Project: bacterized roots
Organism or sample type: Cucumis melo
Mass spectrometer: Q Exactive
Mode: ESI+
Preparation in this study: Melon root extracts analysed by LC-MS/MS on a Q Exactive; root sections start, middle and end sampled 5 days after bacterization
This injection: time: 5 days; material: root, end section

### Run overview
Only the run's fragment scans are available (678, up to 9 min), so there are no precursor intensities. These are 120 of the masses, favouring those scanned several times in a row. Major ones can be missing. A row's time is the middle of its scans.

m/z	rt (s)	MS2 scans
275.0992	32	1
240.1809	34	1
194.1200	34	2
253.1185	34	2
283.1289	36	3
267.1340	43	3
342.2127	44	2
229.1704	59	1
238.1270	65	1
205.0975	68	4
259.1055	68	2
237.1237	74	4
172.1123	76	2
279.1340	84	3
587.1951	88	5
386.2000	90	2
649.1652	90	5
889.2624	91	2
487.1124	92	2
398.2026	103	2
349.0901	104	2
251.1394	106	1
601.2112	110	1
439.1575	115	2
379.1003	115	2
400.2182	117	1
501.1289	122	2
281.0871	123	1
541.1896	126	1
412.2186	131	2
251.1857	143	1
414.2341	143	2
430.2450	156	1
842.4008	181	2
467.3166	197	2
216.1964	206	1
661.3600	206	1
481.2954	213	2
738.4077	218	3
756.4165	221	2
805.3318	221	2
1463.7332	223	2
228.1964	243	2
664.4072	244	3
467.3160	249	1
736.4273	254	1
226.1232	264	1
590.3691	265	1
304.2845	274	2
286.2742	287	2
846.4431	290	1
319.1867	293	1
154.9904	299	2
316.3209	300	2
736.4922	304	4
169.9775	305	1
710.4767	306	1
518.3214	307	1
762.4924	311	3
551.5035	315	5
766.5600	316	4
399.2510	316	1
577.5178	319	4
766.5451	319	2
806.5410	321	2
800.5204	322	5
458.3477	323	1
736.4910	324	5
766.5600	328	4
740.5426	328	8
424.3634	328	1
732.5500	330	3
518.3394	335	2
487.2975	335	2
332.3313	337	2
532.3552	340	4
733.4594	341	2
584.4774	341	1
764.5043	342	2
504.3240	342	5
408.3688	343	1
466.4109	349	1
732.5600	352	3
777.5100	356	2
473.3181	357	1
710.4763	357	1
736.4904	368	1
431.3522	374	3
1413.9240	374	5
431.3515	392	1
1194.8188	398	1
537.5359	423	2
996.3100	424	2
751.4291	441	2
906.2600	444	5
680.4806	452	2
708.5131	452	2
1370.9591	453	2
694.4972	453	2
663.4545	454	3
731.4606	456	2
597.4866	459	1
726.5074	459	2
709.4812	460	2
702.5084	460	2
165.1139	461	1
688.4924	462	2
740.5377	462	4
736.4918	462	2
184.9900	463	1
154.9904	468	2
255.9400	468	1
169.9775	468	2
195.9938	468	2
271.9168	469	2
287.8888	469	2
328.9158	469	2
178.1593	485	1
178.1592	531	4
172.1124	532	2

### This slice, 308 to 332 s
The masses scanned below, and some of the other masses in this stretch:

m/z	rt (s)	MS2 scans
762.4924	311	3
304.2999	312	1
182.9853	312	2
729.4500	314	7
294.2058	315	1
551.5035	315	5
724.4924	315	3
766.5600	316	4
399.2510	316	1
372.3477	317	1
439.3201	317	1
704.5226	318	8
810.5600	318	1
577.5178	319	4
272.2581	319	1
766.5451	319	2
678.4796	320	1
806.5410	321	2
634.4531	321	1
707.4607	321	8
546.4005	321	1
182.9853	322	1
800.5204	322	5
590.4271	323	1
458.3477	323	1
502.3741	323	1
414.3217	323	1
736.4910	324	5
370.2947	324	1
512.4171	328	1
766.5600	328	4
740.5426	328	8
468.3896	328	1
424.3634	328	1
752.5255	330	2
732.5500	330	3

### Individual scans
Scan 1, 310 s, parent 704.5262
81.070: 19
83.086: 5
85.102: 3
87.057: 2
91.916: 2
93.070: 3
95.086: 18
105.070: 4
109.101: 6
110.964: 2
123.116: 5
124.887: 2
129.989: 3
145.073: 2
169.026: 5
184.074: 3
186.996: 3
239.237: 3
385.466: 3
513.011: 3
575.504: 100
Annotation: Tentatively CCCCCC=CCC=CCCCCCCCC(=O)OC(COC(=O)CCCCCCCCCCCCCCC)COP(=O)(O)OC or a related isomer (C38H71O8P, [M+NH4]+). Estimated probability 0.54. Likely class: Glycerophospholipids.
Fragment ions: m/z 575.504 C37H67O4+; m/z 169.026 C4H10O5P+; m/z 123.116 C9H15+; m/z 109.101 C8H13+; m/z 95.086 C7H11+; m/z 83.086 C6H11+; m/z 81.070 C6H9+

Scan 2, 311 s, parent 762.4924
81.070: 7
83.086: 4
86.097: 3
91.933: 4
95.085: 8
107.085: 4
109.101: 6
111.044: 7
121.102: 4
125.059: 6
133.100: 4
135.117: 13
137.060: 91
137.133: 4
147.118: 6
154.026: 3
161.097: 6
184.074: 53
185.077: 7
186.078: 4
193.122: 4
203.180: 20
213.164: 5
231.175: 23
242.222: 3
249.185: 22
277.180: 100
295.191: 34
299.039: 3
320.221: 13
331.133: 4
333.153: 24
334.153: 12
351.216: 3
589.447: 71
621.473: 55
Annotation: Neutral losses: C2H8NO4P to 621.473. Low-mass fragments fit 147.118 C11H15+, 135.117 C10H15+, 111.044 C6H7O2+, 109.101 C8H13+, 95.085 C7H11+, 81.070 C6H9+. Formula: undetermined. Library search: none.

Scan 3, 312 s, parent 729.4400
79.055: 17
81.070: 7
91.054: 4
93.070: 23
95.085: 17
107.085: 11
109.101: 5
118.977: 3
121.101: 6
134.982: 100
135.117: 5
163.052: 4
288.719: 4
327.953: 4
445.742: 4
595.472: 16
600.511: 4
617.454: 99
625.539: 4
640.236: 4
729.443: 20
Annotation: Low-mass fragments fit 121.101 C9H13+, 107.085 C8H11+, 95.085 C7H11+, 93.070 C7H9+, 81.070 C6H9+, 79.055 C6H7+. Formula: undetermined. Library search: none.

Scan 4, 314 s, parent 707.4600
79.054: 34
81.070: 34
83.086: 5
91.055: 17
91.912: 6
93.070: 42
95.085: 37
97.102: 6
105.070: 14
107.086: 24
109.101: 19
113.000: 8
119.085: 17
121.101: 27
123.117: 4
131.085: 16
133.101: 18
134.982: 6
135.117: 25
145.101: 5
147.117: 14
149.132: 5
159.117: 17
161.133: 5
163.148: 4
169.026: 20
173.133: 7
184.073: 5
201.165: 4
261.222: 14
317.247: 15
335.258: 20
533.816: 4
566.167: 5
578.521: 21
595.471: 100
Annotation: Low-mass fragments fit 173.133 C13H17+, 161.133 C12H17+, 159.117 C12H15+, 149.132 C11H17+, 147.117 C11H15+, 145.101 C11H13+, 135.117 C10H15+, 133.101 C10H13+, 131.085 C10H11+, 121.101 C9H13+, 119.085 C9H11+, 109.101 C8H13+, 107.086 C8H11+, 105.070 C8H9+, 97.102 C7H13+, 95.085 C7H11+, 93.070 C7H9+, 91.055 C7H7+, 83.086 C6H11+, 81.070 C6H9+, 79.054 C6H7+. Commonly read as 91.055 (benzyl or tropylium), though other structures fit. Formula: undetermined. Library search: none.

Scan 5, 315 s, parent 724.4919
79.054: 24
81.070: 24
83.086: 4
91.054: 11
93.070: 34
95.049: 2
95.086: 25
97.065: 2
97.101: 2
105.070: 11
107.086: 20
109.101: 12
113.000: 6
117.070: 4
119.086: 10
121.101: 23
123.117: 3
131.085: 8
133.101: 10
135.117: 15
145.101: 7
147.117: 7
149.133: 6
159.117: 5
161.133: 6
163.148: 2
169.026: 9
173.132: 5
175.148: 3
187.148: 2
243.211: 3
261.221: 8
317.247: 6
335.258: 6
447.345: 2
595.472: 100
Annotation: Tentative composition C40H71NO8P+. Estimated probability 0.86.
Fragment ions: m/z 335.258 C21H35O3+; m/z 317.247 C21H33O2+; m/z 261.221 C18H29O+; m/z 173.132 C13H17+; m/z 169.026 C4H10O5P+; m/z 161.133 C12H17+; m/z 159.117 C12H15+; m/z 149.133 C11H17+; m/z 147.117 C11H15+; m/z 145.101 C11H13+; m/z 135.117 C10H15+; m/z 133.101 C10H13+; m/z 131.085 C10H11+; m/z 121.101 C9H13+; m/z 119.086 C9H11+; m/z 117.070 C9H9+; m/z 113.000 CH6O4P+; m/z 109.101 C8H13+; m/z 107.086 C8H11+; m/z 105.070 C8H9+; m/z 95.086 C7H11+; m/z 93.070 C7H9+; m/z 91.054 C7H7+; m/z 81.070 C6H9+; m/z 79.054 C6H7+

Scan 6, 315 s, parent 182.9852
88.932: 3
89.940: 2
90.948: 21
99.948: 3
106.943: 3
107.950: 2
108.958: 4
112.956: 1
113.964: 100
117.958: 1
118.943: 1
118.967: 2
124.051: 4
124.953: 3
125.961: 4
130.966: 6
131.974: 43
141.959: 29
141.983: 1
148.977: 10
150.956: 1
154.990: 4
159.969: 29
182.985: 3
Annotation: Reads as iron adduct ion (FeC5H7N2O2+). Estimated probability 0.91.

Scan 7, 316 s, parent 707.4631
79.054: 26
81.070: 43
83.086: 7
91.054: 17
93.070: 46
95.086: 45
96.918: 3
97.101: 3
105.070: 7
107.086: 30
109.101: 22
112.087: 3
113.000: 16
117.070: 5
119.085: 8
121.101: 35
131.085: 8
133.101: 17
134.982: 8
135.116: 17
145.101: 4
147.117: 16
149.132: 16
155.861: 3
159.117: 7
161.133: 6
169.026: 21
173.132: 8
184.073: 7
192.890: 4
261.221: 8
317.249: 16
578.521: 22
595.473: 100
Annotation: Ion formula C38H69NaO8P+; adduct and structure open. Estimated probability 0.93. Likely class: Glycerophospholipids. This ion alone may not settle the call.
Fragment ions: m/z 317.249 C21H33O2+; m/z 261.221 C18H29O+; m/z 173.132 C13H17+; m/z 161.133 C12H17+; m/z 159.117 C12H15+; m/z 149.132 C11H17+; m/z 147.117 C11H15+; m/z 145.101 C11H13+; m/z 135.116 C10H15+; m/z 134.982 CH5NaO4P+; m/z 133.101 C10H13+; m/z 131.085 C10H11+; m/z 121.101 C9H13+; m/z 119.085 C9H11+; m/z 117.070 C9H9+; m/z 109.101 C8H13+; m/z 107.086 C8H11+; m/z 105.070 C8H9+; m/z 95.086 C7H11+; m/z 93.070 C7H9+; m/z 91.054 C7H7+; m/z 83.086 C6H11+; m/z 81.070 C6H9+; m/z 79.054 C6H7+

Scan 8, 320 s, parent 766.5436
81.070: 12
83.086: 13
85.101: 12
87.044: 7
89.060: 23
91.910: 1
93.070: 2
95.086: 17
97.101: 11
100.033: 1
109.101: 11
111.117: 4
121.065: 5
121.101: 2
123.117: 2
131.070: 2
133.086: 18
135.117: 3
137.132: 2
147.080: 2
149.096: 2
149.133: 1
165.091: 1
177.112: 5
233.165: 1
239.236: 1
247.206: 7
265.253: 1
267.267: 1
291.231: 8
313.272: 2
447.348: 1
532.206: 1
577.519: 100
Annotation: Low-mass fragments fit 133.086 C6H13O3+, 121.065 C8H9O+, 109.101 C8H13+, 97.101 C7H13+, 95.086 C7H11+, 89.060 C4H9O2+, 87.044 C4H7O2+, 85.101 C6H13+, 83.086 C6H11+, 81.070 C6H9+. Commonly read as 133.086 (polyethylene glycol unit), 89.060 (polyethylene glycol unit), though other structures fit. Formula: undetermined. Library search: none.

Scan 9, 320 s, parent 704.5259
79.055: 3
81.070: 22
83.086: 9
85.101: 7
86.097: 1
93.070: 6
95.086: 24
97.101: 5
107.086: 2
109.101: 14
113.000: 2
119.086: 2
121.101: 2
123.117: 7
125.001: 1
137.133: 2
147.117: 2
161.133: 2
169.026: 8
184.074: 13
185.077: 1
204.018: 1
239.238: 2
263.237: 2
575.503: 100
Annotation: Tentatively CCCCCC=CCC=CCCCCCCCC(=O)OC(COC(=O)CCCCCCCCCCCCCCC)COP(=O)(O)OC or a related isomer (C38H71O8P, [M+NH4]+). Estimated probability 0.55. Likely class: Glycerophospholipids.
Fragment ions: m/z 575.503 C37H67O4+; m/z 184.074 C5H15NO4P+; m/z 169.026 C4H10O5P+; m/z 123.117 C9H15+; m/z 109.101 C8H13+; m/z 97.101 C7H13+; m/z 95.086 C7H11+; m/z 93.070 C7H9+; m/z 85.101 C6H13+; m/z 83.086 C6H11+; m/z 81.070 C6H9+

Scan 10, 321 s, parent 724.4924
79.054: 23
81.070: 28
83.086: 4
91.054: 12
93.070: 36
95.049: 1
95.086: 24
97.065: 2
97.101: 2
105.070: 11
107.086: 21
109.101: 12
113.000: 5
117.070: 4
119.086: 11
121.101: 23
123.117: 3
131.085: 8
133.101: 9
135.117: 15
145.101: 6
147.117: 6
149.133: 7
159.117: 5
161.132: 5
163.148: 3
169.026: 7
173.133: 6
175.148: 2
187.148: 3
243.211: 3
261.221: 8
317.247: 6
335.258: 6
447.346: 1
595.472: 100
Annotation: Tentative composition C40H71NO8P+. Estimated probability 0.86.
Fragment ions: m/z 335.258 C21H35O3+; m/z 317.247 C21H33O2+; m/z 261.221 C18H29O+; m/z 173.133 C13H17+; m/z 169.026 C4H10O5P+; m/z 161.132 C12H17+; m/z 159.117 C12H15+; m/z 149.133 C11H17+; m/z 147.117 C11H15+; m/z 145.101 C11H13+; m/z 135.117 C10H15+; m/z 133.101 C10H13+; m/z 131.085 C10H11+; m/z 121.101 C9H13+; m/z 119.086 C9H11+; m/z 113.000 CH6O4P+; m/z 109.101 C8H13+; m/z 107.086 C8H11+; m/z 105.070 C8H9+; m/z 95.086 C7H11+; m/z 93.070 C7H9+; m/z 91.054 C7H7+; m/z 83.086 C6H11+; m/z 81.070 C6H9+; m/z 79.054 C6H7+

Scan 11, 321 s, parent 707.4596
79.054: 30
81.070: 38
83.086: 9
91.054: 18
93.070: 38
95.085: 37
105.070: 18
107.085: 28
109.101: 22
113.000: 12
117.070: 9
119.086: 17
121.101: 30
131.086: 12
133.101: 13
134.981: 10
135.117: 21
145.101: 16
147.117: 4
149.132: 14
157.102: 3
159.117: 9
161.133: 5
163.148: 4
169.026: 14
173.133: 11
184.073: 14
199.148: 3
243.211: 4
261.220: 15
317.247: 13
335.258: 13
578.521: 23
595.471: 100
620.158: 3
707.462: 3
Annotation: Low-mass fragments fit 173.133 C13H17+, 161.133 C12H17+, 159.117 C12H15+, 149.132 C11H17+, 145.101 C11H13+, 135.117 C10H15+, 133.101 C10H13+, 131.086 C10H11+, 121.101 C9H13+, 119.086 C9H11+, 117.070 C9H9+, 109.101 C8H13+, 107.085 C8H11+, 105.070 C8H9+, 95.085 C7H11+, 93.070 C7H9+, 91.054 C7H7+, 83.086 C6H11+, 81.070 C6H9+, 79.054 C6H7+. Commonly read as 91.054 (benzyl or tropylium), though other structures fit. Formula: undetermined. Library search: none.

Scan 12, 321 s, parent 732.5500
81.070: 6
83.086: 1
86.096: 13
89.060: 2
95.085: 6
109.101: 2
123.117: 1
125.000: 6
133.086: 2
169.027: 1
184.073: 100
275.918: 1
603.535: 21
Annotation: Low-mass fragments fit 95.085 C7H11+, 86.096 C5H12N+, 81.070 C6H9+. Formula: undetermined. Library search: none.

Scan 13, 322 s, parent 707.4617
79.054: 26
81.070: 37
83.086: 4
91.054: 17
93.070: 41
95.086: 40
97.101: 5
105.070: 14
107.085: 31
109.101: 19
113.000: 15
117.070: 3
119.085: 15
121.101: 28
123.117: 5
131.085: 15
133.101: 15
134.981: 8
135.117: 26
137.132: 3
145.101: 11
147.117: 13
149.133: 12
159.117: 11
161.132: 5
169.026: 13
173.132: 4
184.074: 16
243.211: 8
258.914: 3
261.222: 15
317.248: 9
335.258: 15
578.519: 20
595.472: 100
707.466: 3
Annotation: Ion C38H69NaO8P+, likely [M+Na]+ of C38H69O8P; structure open. This ion alone may not settle the call. Estimated probability 0.72.
Fragment ions: m/z 707.466 precursor; m/z 317.248 C21H33O2+; m/z 261.222 C18H29O+; m/z 243.211 C18H27+; m/z 173.132 C13H17+; m/z 161.132 C12H17+; m/z 159.117 C12H15+; m/z 149.133 C11H17+; m/z 147.117 C11H15+; m/z 145.101 C11H13+; m/z 135.117 C10H15+; m/z 134.981 CH5NaO4P+; m/z 133.101 C10H13+; m/z 131.085 C10H11+; m/z 123.117 C9H15+; m/z 121.101 C9H13+; m/z 119.085 C9H11+; m/z 109.101 C8H13+; m/z 107.085 C8H11+; m/z 105.070 C8H9+; m/z 97.101 C7H13+; m/z 95.086 C7H11+; m/z 93.070 C7H9+; m/z 91.054 C7H7+; m/z 81.070 C6H9+; m/z 79.054 C6H7+

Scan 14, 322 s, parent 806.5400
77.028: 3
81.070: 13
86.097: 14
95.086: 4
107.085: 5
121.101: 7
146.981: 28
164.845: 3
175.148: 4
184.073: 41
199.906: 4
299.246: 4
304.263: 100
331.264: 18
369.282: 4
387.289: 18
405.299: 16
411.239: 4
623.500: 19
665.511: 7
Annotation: Low-mass fragments fit 121.101 C9H13+, 107.085 C8H11+, 86.097 C5H12N+, 81.070 C6H9+. Formula: undetermined. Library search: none.

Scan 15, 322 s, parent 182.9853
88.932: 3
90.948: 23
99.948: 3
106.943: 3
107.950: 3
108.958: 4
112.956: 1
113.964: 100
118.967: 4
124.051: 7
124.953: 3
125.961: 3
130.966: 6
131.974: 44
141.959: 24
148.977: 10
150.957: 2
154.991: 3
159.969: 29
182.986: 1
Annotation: Likely inorganic or metal-containing ion. Estimated probability 0.80.

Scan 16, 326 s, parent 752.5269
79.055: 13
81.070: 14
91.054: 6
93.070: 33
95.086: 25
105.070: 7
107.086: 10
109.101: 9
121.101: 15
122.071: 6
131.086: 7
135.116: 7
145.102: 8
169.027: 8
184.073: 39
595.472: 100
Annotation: Tentative composition C42H75NO8P+. This scan alone may not settle the call. Estimated probability 0.71.
Fragment ions: m/z 184.073 C5H15NO4P+; m/z 169.027 C4H10O5P+; m/z 145.102 C11H13+; m/z 135.116 C10H15+; m/z 131.086 C10H11+; m/z 121.101 C9H13+; m/z 109.101 C8H13+; m/z 107.086 C8H11+; m/z 105.070 C8H9+; m/z 95.086 C7H11+; m/z 93.070 C7H9+; m/z 91.054 C7H7+; m/z 81.070 C6H9+; m/z 79.055 C6H7+

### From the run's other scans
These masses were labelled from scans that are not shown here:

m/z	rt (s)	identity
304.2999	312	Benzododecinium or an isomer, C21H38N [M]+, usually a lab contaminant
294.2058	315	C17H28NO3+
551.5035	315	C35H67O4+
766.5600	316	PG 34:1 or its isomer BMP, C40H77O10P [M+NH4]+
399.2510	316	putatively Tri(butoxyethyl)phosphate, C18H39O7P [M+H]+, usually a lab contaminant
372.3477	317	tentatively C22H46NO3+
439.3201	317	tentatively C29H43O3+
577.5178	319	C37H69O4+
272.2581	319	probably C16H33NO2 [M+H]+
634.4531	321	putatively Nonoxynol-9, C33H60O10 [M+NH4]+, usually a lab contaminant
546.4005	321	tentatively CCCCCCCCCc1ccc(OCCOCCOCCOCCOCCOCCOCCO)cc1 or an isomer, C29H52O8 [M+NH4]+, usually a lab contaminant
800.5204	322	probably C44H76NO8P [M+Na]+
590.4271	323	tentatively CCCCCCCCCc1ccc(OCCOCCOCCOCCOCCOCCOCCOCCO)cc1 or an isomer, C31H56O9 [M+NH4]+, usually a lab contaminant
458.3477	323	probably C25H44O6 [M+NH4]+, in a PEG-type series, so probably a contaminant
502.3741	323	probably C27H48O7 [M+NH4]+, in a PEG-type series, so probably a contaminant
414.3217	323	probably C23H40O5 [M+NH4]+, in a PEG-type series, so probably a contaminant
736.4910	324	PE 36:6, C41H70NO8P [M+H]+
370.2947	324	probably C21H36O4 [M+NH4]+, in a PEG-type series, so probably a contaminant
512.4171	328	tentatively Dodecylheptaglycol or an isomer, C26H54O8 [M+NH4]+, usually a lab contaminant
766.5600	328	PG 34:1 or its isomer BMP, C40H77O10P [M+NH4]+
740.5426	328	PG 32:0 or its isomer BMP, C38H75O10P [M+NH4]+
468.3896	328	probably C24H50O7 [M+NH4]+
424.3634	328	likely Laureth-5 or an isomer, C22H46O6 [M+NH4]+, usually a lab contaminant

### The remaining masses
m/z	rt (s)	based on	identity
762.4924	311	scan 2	unknown
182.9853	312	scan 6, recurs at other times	probably an iron adduct ion (perhaps background, or a peak's tail)
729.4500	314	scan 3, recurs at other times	unknown (perhaps background, or a peak's tail)
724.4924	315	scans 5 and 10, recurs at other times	tentatively C40H71NO8P+ (perhaps background, or a peak's tail)
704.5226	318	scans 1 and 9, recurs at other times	tentatively CCCCCC=CCC=CCCCCCCCC(=O)OC(COC(=O)CCCCCCCCCCCCCCC)COP(=O)(O)OC or an isomer, C38H71O8P [M+NH4]+ (perhaps background, or a peak's tail)
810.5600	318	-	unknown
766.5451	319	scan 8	unknown
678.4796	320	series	likely an ethoxylated polymer, in a series 44.026 Da apart in neutral mass
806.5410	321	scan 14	unknown
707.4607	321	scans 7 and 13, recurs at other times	probably C38H69O8P [M+Na]+ (perhaps background, or a peak's tail)
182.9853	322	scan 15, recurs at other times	probably an inorganic or metal-containing ion (perhaps background, or a peak's tail)
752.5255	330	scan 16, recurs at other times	tentatively C42H75NO8P+ (perhaps background, or a peak's tail)
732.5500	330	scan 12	unknown